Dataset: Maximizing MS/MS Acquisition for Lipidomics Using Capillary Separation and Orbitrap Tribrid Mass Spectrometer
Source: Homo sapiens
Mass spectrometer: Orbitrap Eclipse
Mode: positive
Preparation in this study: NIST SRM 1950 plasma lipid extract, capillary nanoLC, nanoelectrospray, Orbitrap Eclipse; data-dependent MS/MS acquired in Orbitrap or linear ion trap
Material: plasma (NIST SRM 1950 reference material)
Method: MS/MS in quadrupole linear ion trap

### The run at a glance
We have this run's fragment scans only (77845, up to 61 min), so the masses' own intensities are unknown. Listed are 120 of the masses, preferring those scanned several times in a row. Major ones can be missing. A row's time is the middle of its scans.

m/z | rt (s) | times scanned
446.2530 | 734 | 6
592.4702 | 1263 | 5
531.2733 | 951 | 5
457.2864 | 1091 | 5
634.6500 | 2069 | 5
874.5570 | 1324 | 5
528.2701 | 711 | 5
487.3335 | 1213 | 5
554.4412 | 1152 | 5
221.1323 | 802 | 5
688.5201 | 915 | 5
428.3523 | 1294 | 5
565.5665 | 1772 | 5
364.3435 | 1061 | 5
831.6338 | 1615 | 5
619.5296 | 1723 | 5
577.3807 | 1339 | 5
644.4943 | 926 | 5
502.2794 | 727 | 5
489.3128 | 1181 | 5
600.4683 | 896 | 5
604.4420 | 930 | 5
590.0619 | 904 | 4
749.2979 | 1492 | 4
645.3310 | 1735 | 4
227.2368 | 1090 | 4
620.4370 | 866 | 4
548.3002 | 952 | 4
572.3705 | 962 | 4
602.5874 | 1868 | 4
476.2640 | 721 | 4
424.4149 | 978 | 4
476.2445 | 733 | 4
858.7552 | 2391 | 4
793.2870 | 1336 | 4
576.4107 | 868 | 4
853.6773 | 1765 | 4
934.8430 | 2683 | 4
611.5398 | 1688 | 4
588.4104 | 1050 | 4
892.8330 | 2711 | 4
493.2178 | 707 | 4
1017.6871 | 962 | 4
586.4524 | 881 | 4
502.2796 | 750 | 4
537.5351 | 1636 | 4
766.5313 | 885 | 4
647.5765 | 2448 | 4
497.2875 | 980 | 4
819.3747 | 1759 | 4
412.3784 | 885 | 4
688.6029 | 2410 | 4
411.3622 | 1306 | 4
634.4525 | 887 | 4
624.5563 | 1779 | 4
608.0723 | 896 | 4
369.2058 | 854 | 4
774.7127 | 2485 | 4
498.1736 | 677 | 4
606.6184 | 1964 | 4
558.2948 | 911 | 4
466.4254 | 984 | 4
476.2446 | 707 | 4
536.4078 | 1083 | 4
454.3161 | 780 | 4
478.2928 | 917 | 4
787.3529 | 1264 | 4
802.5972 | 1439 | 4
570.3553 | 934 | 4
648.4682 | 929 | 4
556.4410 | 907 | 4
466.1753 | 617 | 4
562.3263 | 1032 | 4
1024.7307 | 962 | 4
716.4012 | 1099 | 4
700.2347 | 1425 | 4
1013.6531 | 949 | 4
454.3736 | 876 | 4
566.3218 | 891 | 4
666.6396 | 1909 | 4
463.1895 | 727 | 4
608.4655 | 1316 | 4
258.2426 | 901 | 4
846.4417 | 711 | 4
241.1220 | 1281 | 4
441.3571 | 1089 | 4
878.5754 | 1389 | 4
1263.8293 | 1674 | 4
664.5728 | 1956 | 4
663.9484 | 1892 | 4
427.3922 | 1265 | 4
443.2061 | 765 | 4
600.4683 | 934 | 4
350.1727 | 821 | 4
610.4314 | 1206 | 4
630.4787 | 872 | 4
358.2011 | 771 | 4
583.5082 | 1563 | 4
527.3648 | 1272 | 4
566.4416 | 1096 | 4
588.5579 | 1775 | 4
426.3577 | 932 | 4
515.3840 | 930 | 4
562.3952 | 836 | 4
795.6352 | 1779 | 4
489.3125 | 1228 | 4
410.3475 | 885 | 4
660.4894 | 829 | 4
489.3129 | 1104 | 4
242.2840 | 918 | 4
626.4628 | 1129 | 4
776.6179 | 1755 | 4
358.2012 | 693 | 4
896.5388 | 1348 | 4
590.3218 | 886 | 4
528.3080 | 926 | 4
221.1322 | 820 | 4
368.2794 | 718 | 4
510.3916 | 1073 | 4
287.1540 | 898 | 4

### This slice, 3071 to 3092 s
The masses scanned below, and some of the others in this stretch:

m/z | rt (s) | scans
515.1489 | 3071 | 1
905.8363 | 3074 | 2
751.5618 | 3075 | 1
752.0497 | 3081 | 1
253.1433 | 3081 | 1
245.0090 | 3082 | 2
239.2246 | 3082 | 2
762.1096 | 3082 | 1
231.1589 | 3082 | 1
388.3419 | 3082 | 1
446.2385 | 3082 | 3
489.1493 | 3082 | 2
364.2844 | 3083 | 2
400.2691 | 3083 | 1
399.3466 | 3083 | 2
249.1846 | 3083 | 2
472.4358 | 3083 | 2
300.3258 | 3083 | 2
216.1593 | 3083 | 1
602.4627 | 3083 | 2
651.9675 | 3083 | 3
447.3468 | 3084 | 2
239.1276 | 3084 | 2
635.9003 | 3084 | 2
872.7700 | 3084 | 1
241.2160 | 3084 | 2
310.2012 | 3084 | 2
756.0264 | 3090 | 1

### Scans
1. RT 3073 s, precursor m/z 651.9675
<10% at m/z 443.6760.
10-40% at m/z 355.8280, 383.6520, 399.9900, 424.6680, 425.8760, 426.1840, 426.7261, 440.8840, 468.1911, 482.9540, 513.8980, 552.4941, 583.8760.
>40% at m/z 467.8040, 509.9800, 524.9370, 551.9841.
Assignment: Likely inorganic or metal-containing ion.

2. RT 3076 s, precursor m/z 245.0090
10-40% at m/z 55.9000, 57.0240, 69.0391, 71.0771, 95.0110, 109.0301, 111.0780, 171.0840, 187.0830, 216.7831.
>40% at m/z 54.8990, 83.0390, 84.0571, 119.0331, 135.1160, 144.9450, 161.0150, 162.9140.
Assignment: No confident formula. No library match.

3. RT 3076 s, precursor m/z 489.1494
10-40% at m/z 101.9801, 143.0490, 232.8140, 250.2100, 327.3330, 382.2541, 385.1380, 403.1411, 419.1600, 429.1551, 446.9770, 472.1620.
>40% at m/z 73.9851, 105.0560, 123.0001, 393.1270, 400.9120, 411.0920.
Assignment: No confident formula. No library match.

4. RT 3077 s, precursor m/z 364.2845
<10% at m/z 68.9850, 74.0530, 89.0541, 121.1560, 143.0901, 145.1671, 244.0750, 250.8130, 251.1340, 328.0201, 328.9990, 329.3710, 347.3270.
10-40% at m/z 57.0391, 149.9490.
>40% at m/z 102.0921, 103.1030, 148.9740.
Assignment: Tentative composition C22H38NO3+. Some main peaks are unassigned, so the spectrum may be mixed.

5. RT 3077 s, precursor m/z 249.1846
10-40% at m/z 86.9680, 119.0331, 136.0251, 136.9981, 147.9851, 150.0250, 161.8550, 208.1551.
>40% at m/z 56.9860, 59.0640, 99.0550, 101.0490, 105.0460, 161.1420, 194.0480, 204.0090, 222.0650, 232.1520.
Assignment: No confident formula. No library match.

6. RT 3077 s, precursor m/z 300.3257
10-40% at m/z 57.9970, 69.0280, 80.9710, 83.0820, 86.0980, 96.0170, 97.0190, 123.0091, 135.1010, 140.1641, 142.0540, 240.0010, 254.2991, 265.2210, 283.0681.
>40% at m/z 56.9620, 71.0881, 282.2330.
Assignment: No confident formula. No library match.

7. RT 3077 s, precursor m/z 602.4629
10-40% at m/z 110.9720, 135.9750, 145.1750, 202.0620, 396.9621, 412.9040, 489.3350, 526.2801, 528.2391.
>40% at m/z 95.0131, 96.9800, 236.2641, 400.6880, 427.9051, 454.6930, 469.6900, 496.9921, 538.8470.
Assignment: No confident formula. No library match.

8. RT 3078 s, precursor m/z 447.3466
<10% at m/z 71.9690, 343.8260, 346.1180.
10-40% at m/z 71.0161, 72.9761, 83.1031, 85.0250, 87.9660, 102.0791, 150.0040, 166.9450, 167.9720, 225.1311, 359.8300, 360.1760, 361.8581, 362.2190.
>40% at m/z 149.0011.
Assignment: Tentative composition C28H47O4+. Some main peaks are unassigned, so the spectrum may be mixed.

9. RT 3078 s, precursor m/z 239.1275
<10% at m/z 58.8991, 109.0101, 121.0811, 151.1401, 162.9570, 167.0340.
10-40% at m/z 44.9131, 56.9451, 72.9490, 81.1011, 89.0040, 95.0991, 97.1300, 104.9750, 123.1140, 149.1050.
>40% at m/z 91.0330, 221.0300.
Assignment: Tentative composition C13H19O4+. This scan alone may not settle the call. Some main peaks are unassigned, so the spectrum may be mixed.

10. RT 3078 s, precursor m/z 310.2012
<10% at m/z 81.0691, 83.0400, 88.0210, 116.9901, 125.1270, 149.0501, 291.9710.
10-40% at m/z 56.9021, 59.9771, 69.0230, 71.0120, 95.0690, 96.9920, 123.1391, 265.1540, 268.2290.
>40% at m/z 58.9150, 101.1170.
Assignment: No confident formula. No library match.

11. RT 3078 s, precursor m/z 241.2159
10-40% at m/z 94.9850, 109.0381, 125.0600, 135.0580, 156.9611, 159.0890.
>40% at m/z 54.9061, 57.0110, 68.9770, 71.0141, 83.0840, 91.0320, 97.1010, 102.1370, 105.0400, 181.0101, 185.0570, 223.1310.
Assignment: No confident formula. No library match.

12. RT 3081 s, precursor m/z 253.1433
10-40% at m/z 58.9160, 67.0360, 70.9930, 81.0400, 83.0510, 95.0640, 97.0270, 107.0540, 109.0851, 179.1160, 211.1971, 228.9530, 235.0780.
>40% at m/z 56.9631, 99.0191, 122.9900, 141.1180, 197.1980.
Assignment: No confident formula. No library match.

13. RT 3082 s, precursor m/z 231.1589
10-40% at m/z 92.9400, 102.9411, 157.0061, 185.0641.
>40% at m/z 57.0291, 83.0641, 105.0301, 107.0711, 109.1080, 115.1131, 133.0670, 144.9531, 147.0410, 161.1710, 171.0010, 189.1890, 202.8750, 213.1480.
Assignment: Neutral losses: H2O to 213.1480. Tentative composition C12H23O4+.

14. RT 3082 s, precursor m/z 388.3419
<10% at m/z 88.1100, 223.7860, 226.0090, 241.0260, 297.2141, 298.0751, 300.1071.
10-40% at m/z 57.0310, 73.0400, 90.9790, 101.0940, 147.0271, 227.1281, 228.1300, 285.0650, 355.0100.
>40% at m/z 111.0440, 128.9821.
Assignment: Tentative composition C22H46NO4+. Some main peaks are unassigned, so the spectrum may be mixed.

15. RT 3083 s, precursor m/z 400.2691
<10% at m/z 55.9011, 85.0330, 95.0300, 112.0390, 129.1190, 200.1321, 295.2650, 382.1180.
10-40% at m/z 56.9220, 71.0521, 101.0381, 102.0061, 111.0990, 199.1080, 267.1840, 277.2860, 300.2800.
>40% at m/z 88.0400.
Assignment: Fragments: 101.0381 C8H5+, 88.0400 C3H6NO2+. Tentative composition C21H38NO6+.

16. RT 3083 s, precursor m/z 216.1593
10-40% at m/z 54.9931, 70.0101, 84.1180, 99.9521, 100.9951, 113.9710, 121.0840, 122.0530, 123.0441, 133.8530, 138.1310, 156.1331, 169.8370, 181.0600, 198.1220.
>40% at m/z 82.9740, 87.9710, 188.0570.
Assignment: Tentative composition C11H22NO3+. Some main peaks are unassigned, so the spectrum may be mixed.

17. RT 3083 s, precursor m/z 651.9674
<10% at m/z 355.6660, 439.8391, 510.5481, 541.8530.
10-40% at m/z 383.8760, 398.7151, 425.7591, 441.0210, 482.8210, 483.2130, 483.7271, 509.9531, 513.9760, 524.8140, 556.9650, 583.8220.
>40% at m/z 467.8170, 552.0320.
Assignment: Likely inorganic or metal-containing ion.

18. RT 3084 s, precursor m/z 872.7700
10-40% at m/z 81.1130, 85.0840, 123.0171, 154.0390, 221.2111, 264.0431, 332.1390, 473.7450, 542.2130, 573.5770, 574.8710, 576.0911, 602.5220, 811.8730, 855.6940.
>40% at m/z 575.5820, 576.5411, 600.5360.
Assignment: Tentative composition C55H102NO6+. Some main peaks are unassigned, so the spectrum may be mixed.

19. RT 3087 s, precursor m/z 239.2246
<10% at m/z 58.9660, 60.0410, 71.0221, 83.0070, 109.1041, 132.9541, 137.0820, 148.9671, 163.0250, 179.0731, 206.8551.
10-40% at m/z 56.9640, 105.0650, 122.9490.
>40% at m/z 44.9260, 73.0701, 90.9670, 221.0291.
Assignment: No confident formula. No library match.

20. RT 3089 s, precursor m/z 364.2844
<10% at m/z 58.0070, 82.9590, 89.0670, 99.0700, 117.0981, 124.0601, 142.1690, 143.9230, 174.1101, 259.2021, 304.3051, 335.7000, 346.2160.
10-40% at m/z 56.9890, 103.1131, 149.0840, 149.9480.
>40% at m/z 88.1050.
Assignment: Tentative composition C22H38NO3+. This scan alone may not settle the call. Some main peaks are unassigned, so the spectrum may be mixed.

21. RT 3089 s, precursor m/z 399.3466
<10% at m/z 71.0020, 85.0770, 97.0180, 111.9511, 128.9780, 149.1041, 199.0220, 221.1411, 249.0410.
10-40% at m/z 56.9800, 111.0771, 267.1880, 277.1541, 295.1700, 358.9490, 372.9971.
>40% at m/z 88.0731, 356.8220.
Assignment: Tentative composition C24H47O4+. This scan alone may not settle the call. Some main peaks are unassigned, so the spectrum may be mixed.

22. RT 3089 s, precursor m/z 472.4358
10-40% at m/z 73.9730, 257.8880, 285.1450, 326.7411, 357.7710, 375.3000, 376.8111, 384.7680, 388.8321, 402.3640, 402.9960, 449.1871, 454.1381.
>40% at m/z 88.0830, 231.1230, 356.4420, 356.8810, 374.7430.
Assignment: Tentative composition C28H58NO4+. This scan alone may not settle the call. Some main peaks are unassigned, so the spectrum may be mixed.

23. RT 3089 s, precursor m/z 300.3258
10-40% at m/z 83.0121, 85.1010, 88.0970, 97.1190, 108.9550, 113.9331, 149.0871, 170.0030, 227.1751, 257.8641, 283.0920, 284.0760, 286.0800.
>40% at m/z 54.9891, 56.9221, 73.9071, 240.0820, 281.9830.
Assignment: No confident formula. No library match.

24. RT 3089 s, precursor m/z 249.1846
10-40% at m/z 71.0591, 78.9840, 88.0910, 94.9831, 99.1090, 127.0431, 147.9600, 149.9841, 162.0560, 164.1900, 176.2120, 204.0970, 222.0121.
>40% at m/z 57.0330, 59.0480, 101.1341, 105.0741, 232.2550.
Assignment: Assigned product ions: 59.0480 C3H7O+, 57.0330 C3H5O+. Tentative composition C16H25O2+. Some main peaks are unassigned, so the spectrum may be mixed.

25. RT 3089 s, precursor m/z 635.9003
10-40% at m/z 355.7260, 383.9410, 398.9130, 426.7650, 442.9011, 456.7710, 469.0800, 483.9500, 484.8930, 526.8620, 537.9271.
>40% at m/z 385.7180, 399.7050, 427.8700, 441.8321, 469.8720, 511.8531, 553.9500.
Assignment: Likely inorganic or metal-containing ion.

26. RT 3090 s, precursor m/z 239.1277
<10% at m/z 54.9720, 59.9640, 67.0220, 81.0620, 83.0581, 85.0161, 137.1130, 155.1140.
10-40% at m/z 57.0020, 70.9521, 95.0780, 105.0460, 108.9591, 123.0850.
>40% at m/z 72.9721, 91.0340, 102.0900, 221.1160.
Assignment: Neutral losses: H2O to 221.1160. Tentative composition C13H19O4+.

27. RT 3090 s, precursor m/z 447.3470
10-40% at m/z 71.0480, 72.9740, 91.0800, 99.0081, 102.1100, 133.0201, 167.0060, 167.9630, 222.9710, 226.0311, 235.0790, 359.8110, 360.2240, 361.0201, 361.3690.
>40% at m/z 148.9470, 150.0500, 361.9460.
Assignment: Assigned product ions: 99.0081 C4H3O3+, 71.0480 C4H7O+. Tentative composition C28H47O4+. Some main peaks are unassigned, so the spectrum may be mixed.

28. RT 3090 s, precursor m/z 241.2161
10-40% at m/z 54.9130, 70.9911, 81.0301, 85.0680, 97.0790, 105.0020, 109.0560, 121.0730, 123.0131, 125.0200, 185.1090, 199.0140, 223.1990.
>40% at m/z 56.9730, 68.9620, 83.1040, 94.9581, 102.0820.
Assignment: Tentative composition C15H29O2+. Some main peaks are unassigned, so the spectrum may be mixed.

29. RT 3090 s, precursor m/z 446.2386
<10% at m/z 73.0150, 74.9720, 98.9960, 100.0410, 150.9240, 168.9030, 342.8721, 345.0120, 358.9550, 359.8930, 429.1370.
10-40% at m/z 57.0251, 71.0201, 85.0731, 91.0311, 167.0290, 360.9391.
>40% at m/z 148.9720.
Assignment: Tentative composition C21H36NO9+.

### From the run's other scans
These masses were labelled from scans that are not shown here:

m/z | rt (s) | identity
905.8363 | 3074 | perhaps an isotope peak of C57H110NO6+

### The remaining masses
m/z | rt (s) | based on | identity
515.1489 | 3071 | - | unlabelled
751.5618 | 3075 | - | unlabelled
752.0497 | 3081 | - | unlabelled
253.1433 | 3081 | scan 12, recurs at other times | unlabelled (perhaps background, or a peak's tail)
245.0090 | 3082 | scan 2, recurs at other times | unlabelled (perhaps background, or a peak's tail)
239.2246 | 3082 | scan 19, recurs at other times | unlabelled (perhaps background, or a peak's tail)
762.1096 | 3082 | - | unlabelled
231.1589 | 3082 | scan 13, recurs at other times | tentatively C12H23O4+ (perhaps background, or a peak's tail)
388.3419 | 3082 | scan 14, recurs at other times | tentatively C22H46NO4+ (the spectrum may be mixed) (perhaps background, or a peak's tail)
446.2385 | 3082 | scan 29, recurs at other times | tentatively C21H36NO9+ (perhaps background, or a peak's tail)
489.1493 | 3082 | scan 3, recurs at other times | unlabelled (perhaps background, or a peak's tail)
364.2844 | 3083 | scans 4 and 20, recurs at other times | tentatively C22H38NO3+ (the spectrum may be mixed) (perhaps background, or a peak's tail)
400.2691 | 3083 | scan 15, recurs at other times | tentatively C21H38NO6+ (perhaps background, or a peak's tail)
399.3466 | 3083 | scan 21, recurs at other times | tentatively C24H47O4+ (the spectrum may be mixed) (perhaps background, or a peak's tail)
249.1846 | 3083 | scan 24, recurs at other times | tentatively C16H25O2+ (the spectrum may be mixed) (perhaps background, or a peak's tail)
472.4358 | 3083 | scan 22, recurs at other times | tentatively C28H58NO4+ (the spectrum may be mixed) (perhaps background, or a peak's tail)
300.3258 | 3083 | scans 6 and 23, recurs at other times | unlabelled (perhaps background, or a peak's tail)
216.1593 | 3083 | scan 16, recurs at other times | tentatively C11H22NO3+ (the spectrum may be mixed) (perhaps background, or a peak's tail)
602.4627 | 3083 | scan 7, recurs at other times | unlabelled (perhaps background, or a peak's tail)
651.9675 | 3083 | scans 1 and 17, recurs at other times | probably an inorganic or metal-containing ion (perhaps background, or a peak's tail)
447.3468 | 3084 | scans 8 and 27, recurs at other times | tentatively C28H47O4+ (the spectrum may be mixed) (perhaps background, or a peak's tail)
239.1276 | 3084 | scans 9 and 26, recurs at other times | tentatively C13H19O4+ (the spectrum may be mixed) (perhaps background, or a peak's tail)
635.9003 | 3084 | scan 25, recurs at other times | probably an inorganic or metal-containing ion (perhaps background, or a peak's tail)
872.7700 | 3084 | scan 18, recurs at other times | tentatively C55H102NO6+ (the spectrum may be mixed) (perhaps background, or a peak's tail)
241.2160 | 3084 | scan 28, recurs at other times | tentatively C15H29O2+ (the spectrum may be mixed) (perhaps background, or a peak's tail)
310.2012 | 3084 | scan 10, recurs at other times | unlabelled (perhaps background, or a peak's tail)
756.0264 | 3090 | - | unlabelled